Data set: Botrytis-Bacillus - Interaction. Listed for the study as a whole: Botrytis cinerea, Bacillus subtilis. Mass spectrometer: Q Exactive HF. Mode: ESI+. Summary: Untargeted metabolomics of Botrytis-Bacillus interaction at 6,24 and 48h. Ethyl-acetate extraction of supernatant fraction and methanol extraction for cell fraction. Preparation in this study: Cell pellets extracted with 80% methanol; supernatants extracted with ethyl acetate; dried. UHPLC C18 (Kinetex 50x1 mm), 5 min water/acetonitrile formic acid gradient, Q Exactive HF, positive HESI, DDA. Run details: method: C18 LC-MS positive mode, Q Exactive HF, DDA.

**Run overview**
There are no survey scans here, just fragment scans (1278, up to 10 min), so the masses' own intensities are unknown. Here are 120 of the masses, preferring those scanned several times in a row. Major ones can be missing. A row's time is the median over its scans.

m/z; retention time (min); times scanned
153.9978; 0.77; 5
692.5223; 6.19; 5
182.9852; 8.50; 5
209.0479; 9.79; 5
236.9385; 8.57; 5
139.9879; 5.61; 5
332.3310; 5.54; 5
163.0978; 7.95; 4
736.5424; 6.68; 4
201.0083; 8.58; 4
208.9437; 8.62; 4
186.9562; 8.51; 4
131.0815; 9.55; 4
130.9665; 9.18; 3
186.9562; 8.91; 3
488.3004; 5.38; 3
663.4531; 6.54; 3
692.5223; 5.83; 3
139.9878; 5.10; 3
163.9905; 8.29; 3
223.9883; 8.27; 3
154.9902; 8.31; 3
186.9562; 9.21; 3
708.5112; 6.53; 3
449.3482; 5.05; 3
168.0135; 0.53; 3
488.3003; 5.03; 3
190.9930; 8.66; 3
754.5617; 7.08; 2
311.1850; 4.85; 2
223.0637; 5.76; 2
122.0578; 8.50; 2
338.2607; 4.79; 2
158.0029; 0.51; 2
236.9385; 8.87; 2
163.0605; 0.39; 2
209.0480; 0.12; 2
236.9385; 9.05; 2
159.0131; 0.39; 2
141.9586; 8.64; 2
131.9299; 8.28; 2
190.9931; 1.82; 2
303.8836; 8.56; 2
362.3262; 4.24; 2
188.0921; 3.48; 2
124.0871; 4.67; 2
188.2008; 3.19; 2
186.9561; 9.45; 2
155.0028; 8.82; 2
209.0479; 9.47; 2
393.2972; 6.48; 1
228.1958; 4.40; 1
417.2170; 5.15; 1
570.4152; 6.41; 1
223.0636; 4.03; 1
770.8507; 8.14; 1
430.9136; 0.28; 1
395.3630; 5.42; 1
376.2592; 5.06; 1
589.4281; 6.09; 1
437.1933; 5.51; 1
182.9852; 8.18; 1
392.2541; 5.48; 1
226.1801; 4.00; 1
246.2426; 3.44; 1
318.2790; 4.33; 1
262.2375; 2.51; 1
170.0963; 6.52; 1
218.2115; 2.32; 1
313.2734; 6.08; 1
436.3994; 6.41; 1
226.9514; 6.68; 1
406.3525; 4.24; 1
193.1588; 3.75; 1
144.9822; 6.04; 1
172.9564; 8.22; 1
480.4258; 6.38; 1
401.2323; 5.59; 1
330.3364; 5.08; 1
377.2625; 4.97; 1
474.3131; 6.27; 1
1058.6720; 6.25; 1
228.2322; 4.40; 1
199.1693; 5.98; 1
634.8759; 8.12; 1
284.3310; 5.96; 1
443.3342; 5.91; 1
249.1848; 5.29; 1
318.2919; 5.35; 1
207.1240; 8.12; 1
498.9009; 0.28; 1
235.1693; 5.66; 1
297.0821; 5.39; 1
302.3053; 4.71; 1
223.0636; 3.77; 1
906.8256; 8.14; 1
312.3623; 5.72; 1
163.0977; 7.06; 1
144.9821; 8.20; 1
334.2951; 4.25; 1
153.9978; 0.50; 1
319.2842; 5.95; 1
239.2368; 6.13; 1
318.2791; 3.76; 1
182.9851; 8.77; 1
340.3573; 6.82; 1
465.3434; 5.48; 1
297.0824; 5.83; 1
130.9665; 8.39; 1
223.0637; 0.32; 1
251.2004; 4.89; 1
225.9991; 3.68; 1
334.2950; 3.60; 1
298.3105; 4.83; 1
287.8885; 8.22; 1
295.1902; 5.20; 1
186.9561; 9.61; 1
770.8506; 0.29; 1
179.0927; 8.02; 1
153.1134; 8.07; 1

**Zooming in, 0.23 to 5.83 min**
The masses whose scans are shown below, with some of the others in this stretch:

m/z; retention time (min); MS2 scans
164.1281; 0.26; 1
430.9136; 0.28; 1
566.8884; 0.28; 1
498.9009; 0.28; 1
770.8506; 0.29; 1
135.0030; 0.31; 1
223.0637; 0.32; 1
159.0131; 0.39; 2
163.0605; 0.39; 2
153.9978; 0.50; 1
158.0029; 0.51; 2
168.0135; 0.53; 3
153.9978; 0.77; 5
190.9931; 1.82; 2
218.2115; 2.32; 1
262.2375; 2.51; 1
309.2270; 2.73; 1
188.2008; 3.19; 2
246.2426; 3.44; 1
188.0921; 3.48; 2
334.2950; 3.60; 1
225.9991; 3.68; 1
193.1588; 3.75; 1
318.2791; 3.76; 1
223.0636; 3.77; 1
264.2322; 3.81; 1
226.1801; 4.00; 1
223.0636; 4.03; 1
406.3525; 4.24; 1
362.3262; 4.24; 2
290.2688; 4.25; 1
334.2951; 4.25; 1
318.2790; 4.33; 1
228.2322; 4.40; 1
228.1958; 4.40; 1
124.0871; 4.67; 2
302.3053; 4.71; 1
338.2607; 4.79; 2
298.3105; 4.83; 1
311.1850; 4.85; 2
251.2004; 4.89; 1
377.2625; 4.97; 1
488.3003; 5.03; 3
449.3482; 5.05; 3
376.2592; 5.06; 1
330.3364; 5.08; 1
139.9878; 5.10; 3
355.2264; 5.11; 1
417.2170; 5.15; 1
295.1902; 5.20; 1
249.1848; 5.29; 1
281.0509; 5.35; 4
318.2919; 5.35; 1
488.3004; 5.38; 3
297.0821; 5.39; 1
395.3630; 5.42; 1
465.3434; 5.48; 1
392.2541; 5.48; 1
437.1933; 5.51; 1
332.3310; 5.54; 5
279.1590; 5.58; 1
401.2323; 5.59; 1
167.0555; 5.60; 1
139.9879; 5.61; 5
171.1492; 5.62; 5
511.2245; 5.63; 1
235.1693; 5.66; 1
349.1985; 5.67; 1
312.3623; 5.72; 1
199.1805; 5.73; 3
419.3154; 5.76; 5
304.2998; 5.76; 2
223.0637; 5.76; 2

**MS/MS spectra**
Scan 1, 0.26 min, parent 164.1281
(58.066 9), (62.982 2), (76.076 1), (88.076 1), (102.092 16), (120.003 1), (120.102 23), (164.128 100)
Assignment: [M]+ of C7H18NO3, probably tris(2-hydroxyethyl)-methylazanium, C[N+](CCO)(CCO)CCO. (p = 0.74). Class: Organonitrogen compounds.
Assigned peaks:
- 58.066: C3H8N+
- 76.076: C3H10NO+
- 88.076: C4H10NO+
- 102.092: C5H12NO+
- 120.102: C5H14NO2+
- 164.128: precursor
Ranked candidates for C7H18NO3 [M]+:
- tris(2-hydroxyethyl)-methylazanium, C[N+](CCO)(CCO)CCO 74%
- other 26%

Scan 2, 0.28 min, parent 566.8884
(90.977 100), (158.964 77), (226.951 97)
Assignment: Reads as salt cluster ion. (p = 0.80)

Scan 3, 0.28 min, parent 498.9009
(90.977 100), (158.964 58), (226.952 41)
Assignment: Reads as salt cluster ion. (p = 0.96)

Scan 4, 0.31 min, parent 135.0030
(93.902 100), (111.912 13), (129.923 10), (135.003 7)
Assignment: Reads as inorganic or metal-containing ion. (p = 0.65)

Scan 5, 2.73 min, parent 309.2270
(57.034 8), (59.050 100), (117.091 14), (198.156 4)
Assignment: C15H33O6+; most likely C15H32O6 as [M+H]+. No structure assigned. (p = 1.00). Class: Organooxygen compounds.
Assigned peaks:
- 57.034: C3H5O+
- 59.050: C3H7O+
- 117.091: C6H13O2+
Ranked candidates for C15H32O6 [M+H]+:
- PPG (5), CC(O)COC(C)COC(C)COC(C)COC(C)CO 28%
- CC(O)COCC(C)OC(C)COCC(C)OC(C)CO 8%
- CC(O)COC(C)COCC(C)OCC(C)OCC(C)O 4%
- OCCCOCCCOCCCOCCCOCCCO 3%
- other 57%

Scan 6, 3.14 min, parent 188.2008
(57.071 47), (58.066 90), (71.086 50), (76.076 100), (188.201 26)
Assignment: C11H26NO+; most likely C11H25NO as [M+H]+. No structure assigned. (p = 1.00). Class: Organonitrogen compounds.
Assigned peaks:
- 57.071: C4H9+
- 58.066: C3H8N+
- 71.086: C5H11+
- 76.076: C3H10NO+
- 188.201: precursor

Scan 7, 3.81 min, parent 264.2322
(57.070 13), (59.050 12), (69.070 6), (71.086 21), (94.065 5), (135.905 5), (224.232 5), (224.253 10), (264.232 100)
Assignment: Ion formula C17H30NO+; adduct and structure open. (p = 0.95).
Assigned peaks:
- 57.070: C4H9+
- 59.050: C3H7O+
- 69.070: C5H9+
- 71.086: C5H11+
- 94.065: C6H8N+
- 264.232: precursor

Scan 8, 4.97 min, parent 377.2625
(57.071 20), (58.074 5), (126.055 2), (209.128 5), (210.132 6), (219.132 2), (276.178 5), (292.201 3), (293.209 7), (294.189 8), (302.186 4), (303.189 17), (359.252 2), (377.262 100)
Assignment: Ion formula probably C21H34N3O3+. The selected precursor is its M+1 isotope peak.

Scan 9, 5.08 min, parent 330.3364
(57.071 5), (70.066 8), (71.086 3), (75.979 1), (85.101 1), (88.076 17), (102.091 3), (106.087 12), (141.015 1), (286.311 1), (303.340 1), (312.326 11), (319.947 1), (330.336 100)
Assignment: Level 3: related to the [M+H]+ ion of Lauryldiethanolamine, CCCCCCCCCCCCN(CCO)CCO, with +C4H8 (+56.0626 Da). Formula C20H43NO2, [M+H]+. Likely change: C4H8 more (longer chain). The formula is firmer than the structure.
Assigned peaks:
- 57.071: C4H9+
- 70.066: C4H8N+
- 71.086: C5H11+
- 85.101: C6H13+
- 88.076: C4H10NO+
- 102.091: C5H12NO+
- 106.087: C4H12NO2+
- 286.311: C18H40NO+
- 312.326: C20H42NO+
- 330.336: precursor

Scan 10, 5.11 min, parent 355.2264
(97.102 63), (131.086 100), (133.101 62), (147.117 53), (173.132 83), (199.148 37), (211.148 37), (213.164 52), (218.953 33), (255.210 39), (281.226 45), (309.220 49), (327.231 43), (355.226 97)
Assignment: Ion formula C23H31O3+; adduct and structure open. (p = 0.99).
Assigned peaks:
- 97.102: C7H13+
- 131.086: C10H11+
- 133.101: C10H13+
- 147.117: C11H15+
- 173.132: C13H17+
- 199.148: C15H19+
- 211.148: C16H19+
- 213.164: C16H21+
- 255.210: C19H27+
- 355.226: precursor

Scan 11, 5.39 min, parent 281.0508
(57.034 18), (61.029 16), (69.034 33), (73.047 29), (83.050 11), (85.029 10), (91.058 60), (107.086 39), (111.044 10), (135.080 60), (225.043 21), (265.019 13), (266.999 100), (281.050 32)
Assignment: Reads as siloxane background ion. (p = 0.95)

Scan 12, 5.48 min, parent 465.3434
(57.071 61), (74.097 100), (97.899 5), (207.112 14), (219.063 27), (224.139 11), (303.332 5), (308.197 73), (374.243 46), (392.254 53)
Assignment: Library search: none. Tentative formulas, best first: C25H45N4O4+ 0.43. Small ions: 74.097 C4H12N+, 57.071 C4H9+.

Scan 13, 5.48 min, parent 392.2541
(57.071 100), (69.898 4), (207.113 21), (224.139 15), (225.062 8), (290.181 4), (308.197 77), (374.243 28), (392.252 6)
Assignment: C21H34N3O4+; most likely C21H33N3O4 as [M+H]+. No structure assigned. (p = 0.75).
Assigned peaks:
- 57.071: C4H9+
- 207.113: C11H15N2O2+
- 224.139: C11H18N3O2+
- 308.197: C16H26N3O3+
- 392.252: precursor
Ranked candidates for C21H33N3O4 [M+H]+:
- CC(C)(C)C(=O)Nc1cc(NC(=O)C(C)(C)C)c(O)c(NC(=O)C(C)(C)C)c1 (in silico) 19%
- other 81%

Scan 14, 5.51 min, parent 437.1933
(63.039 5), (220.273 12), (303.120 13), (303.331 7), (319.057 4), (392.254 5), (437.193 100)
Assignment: C24H30NaO6+; most likely C24H30O6 as [M+Na]+. No structure assigned.

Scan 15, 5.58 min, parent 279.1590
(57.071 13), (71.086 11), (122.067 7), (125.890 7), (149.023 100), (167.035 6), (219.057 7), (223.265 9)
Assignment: [M+H]+ of C16H22O4; best candidate, uncertain: MEHP, CCCCC(CC)COC(=O)c1ccccc1C(=O)O. (p = 0.65). Class: Benzene and substituted derivatives.
Assigned peaks:
- 57.071: C4H9+
- 71.086: C5H11+
- 149.023: C8H5O3+
- 167.035: C8H7O4+
Ranked candidates for C16H22O4 [M+H]+:
- MEHP, CCCCC(CC)COC(=O)c1ccccc1C(=O)O 65%
- Octyl hydrogen phthalate, CCCCCCCCOC(=O)c1ccccc1C(=O)O 4%
- other 31%

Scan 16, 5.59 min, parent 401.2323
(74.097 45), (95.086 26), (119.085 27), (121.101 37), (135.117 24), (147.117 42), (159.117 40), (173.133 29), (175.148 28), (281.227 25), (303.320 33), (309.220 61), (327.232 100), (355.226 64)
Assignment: C24H33O5+; most likely C24H32O5 as [M+H]+. No structure assigned. (p = 0.83).
Assigned peaks:
- 95.086: C7H11+
- 119.085: C9H11+
- 121.101: C9H13+
- 135.117: C10H15+
- 147.117: C11H15+
- 159.117: C12H15+
- 173.133: C13H17+
- 175.148: C13H19+
- 281.227: C21H29+
- 327.232: C22H31O2+
Ranked candidates:
- CC(C)C1=CC23CCC4C(C)(C(=O)O)CCCC4(C)C2CC1C1C(=O)OC(=O)C13 as [M+H]+ 13%
- CC(C)C1=CC23CCC4C(C)(C(=O)O)CCCC4(C)C2CC1C(C(=O)O)C3C(=O)O as [M+H-H2O]+ 6%
- other 81%

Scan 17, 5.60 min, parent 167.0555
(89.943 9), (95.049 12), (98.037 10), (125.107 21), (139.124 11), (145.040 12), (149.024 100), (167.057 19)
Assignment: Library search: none. No confident formula.

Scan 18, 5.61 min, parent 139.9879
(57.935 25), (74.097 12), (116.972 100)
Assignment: Reads as inorganic or metal-containing ion. (p = 0.80)

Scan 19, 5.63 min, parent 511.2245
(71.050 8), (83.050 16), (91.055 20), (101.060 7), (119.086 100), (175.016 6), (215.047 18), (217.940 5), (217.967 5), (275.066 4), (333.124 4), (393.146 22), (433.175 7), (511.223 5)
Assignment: Ion formula probably C29H36O6P+. (p = 0.78).
Assigned peaks:
- 71.050: C4H7O+
- 83.050: C5H7O+
- 91.055: C7H7+
- 101.060: C5H9O2+
- 119.086: C9H11+
- 175.016: C6H8O4P+
- 215.047: C9H12O4P+
- 393.146: C20H26O6P+
- 511.223: precursor
Ranked candidates for C29H35O6P [M+H]+:
- CC(C)(c1ccccc1)c1ccc(OP2(=O)OCC(CO)(CO)CO2)c(C(C)(C)c2ccccc2)c1 (in silico) 10%
- other 90%

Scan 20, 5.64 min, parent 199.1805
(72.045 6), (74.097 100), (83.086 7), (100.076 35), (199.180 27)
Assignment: C11H23N2O+; most likely C11H22N2O as [M+H]+. No structure assigned. (p = 0.96). Class: Organic carbonic acids and derivatives.
Assigned peaks:
- 72.045: C3H6NO+
- 74.097: C4H12N+
- 83.086: C6H11+
- 100.076: C5H10NO+
- 199.180: precursor
Ranked candidates for C11H22N2O [M+H]+:
- 3-cyclohexyl-1,1-diethylurea, CCN(CC)C(=O)NC1CCCCC1 20%
- other 80%

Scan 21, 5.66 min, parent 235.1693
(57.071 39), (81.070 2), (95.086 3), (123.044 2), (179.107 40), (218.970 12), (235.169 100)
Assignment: [M+H]+ of C15H22O2, probably 3,5-Ditert-butyl-4-hydroxybenzaldehyde, CC(C)(C)c1cc(C=O)cc(C(C)(C)C)c1O. (p = 0.87).
Assigned peaks:
- 57.071: C4H9+ (*C(C)(C)C)
- 81.070: C6H9+
- 95.086: C7H11+
- 123.044: C7H7O2+
- 179.107: C11H15O2+ (*c1cc(C=O)cc(C(C)(C)C)c1O)
- 235.169: precursor
Ranked candidates for C15H22O2 [M+H]+:
- 3,5-Ditert-butyl-4-hydroxybenzaldehyde, CC(C)(C)c1cc(C=O)cc(C(C)(C)C)c1O 87%
- 3,5-Di-tert-butylsalicylaldehyde, CC(C)(C)c1cc(C=O)c(O)c(C(C)(C)C)c1 6%
- other 7%

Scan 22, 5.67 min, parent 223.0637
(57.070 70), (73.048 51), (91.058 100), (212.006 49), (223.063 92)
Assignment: Reads as metal adduct ion. A better scan would help confirm this. (p = 0.82)

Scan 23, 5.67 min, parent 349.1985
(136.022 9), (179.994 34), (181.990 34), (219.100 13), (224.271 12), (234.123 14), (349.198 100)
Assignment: Ion formula probably C18H30NaO5+. This ion alone may not settle the call.

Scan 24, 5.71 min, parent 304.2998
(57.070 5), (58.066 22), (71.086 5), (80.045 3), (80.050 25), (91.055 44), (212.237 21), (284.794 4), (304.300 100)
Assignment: Benzododecinium, CCCCCCCCCCCC[N+](C)(C)Cc1ccccc1 or a close isomer (C21H38N, [M]+). (p = 0.93). Class: Benzene and substituted derivatives.
Assigned peaks:
- 57.070: C4H9+
- 58.066: C3H8N+
- 71.086: C5H11+
- 80.050: C5H6N+
- 91.055: C7H7+
- 212.237: C14H30N+
- 304.300: precursor

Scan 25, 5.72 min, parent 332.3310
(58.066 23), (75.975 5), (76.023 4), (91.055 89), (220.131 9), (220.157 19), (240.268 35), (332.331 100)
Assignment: Benzyl-dimethyl-tetradecylammonium, CCCCCCCCCCCCCC[N+](C)(C)Cc1ccccc1 or a close isomer (C23H42N, [M]+). (p = 0.94). Class: Benzene and substituted derivatives.
Assigned peaks:
- 58.066: C3H8N+
- 91.055: C7H7+
- 240.268: C16H34N+
- 332.331: precursor

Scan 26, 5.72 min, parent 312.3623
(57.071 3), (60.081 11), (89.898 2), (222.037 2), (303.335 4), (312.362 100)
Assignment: Ion formula C21H46N+; adduct and structure open. (p = 0.98). Class: Organonitrogen compounds.
Assigned peaks:
- 57.071: C4H9+
- 60.081: C3H10N+
- 312.362: precursor

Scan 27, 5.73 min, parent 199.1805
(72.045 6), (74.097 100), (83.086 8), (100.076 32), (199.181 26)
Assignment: C11H23N2O+; most likely C11H22N2O as [M+H]+. No structure assigned. (p = 0.96). Class: Organic carbonic acids and derivatives.
Assigned peaks:
- 72.045: C3H6NO+
- 74.097: C4H12N+
- 83.086: C6H11+
- 100.076: C5H10NO+
- 199.181: precursor
Ranked candidates for C11H22N2O [M+H]+:
- 3-cyclohexyl-1,1-diethylurea, CCN(CC)C(=O)NC1CCCCC1 20%
- other 80%

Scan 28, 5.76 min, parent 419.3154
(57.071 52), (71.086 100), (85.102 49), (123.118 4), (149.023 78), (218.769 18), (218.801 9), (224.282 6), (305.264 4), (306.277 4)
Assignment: C26H43O4+; most likely C26H42O4 as [M+H]+. No structure assigned. (p = 0.96). Class: Benzene and substituted derivatives.
Assigned peaks:
- 57.071: C4H9+
- 71.086: C5H11+
- 85.102: C6H13+
- 123.118: C9H15+
- 149.023: C8H5O3+

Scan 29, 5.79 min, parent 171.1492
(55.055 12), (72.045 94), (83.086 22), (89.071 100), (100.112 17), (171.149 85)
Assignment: C9H19N2O+; most likely C9H18N2O as [M+H]+. No structure assigned. (p = 0.90).
Assigned peaks:
- 55.055: C4H7+
- 72.045: C3H6NO+
- 83.086: C6H11+
- 89.071: C3H9N2O+
- 100.112: C6H14N+
- 171.149: precursor
Ranked candidates for C9H18N2O [M+H]+:
- 3-Cyclohexyl-1,1-dimethylurea, CN(C)C(=O)NC1CCCCC1 28%
- other 72%

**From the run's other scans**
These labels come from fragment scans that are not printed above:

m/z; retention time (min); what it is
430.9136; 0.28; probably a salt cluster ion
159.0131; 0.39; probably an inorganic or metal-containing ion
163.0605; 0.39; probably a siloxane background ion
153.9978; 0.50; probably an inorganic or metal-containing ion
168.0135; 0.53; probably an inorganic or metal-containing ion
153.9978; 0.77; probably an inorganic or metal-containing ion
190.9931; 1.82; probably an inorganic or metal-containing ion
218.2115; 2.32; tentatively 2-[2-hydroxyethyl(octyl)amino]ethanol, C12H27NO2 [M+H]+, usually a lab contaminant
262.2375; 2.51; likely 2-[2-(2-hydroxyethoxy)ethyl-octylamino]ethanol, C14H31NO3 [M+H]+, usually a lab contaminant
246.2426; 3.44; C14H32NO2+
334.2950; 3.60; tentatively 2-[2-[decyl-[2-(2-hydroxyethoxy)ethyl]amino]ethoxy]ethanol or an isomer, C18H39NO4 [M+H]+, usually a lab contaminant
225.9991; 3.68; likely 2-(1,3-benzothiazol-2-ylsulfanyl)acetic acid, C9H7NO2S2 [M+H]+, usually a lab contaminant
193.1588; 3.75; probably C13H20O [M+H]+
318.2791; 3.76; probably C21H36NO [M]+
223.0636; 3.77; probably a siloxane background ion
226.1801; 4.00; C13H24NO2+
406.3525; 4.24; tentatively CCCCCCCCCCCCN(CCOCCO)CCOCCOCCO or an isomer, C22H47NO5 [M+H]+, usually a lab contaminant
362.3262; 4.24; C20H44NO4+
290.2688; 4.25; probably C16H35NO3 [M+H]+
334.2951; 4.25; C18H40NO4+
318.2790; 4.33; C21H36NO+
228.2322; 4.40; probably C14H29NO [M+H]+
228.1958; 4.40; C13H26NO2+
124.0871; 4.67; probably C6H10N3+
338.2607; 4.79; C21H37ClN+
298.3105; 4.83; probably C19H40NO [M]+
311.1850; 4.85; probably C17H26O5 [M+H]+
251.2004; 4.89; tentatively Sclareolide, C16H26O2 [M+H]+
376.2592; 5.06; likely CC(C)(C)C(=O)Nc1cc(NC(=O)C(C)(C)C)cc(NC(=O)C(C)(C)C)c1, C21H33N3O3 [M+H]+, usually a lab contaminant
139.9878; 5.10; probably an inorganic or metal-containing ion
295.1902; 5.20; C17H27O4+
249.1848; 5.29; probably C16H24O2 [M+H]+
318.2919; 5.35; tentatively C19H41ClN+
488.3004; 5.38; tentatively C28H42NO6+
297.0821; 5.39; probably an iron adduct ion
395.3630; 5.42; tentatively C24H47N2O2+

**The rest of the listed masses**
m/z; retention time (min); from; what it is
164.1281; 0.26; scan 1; likely tris(2-hydroxyethyl)-methylazanium, C7H18NO3 [M]+, usually a lab contaminant
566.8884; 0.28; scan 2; probably a salt cluster ion
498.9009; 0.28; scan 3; probably a salt cluster ion
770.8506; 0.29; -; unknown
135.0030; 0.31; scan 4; probably an inorganic or metal-containing ion
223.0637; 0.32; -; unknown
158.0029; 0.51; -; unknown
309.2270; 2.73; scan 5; probably C15H32O6 [M+H]+
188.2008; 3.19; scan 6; probably C11H25NO [M+H]+
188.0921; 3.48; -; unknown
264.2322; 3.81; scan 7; C17H30NO+
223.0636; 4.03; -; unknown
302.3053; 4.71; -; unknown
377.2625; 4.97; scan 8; perhaps an isotope peak of C21H34N3O3+
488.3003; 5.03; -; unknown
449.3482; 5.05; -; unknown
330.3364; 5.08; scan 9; probably C20H43NO2 [M+H]+
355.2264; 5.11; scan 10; C23H31O3+
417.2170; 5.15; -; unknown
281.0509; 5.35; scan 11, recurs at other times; probably a siloxane background ion (perhaps background, or a peak's tail)
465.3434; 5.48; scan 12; unknown
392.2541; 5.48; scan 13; probably C21H33N3O4 [M+H]+
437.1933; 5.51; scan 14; probably C24H30O6 [M+Na]+
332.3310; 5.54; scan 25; Benzyl-dimethyl-tetradecylammonium or an isomer, C23H42N [M]+, usually a lab contaminant
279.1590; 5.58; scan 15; tentatively MEHP, C16H22O4 [M+H]+, usually a lab contaminant
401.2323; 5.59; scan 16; probably C24H32O5 [M+H]+
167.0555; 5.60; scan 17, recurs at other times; unknown (perhaps background, or a peak's tail)
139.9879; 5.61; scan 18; probably an inorganic or metal-containing ion
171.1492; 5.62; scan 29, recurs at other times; probably C9H18N2O [M+H]+ (perhaps background, or a peak's tail)
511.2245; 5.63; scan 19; tentatively C29H36O6P+
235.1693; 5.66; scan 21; likely 3,5-Ditert-butyl-4-hydroxybenzaldehyde, C15H22O2 [M+H]+, usually a lab contaminant
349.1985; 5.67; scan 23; tentatively C18H30NaO5+
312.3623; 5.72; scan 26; C21H46N+
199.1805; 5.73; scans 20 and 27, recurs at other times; probably C11H22N2O [M+H]+ (perhaps background, or a peak's tail)
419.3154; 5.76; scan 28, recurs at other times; probably C26H42O4 [M+H]+ (perhaps background, or a peak's tail)
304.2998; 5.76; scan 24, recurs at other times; Benzododecinium or an isomer, C21H38N [M]+, usually a lab contaminant (perhaps background, or a peak's tail)
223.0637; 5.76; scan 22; probably a metal adduct ion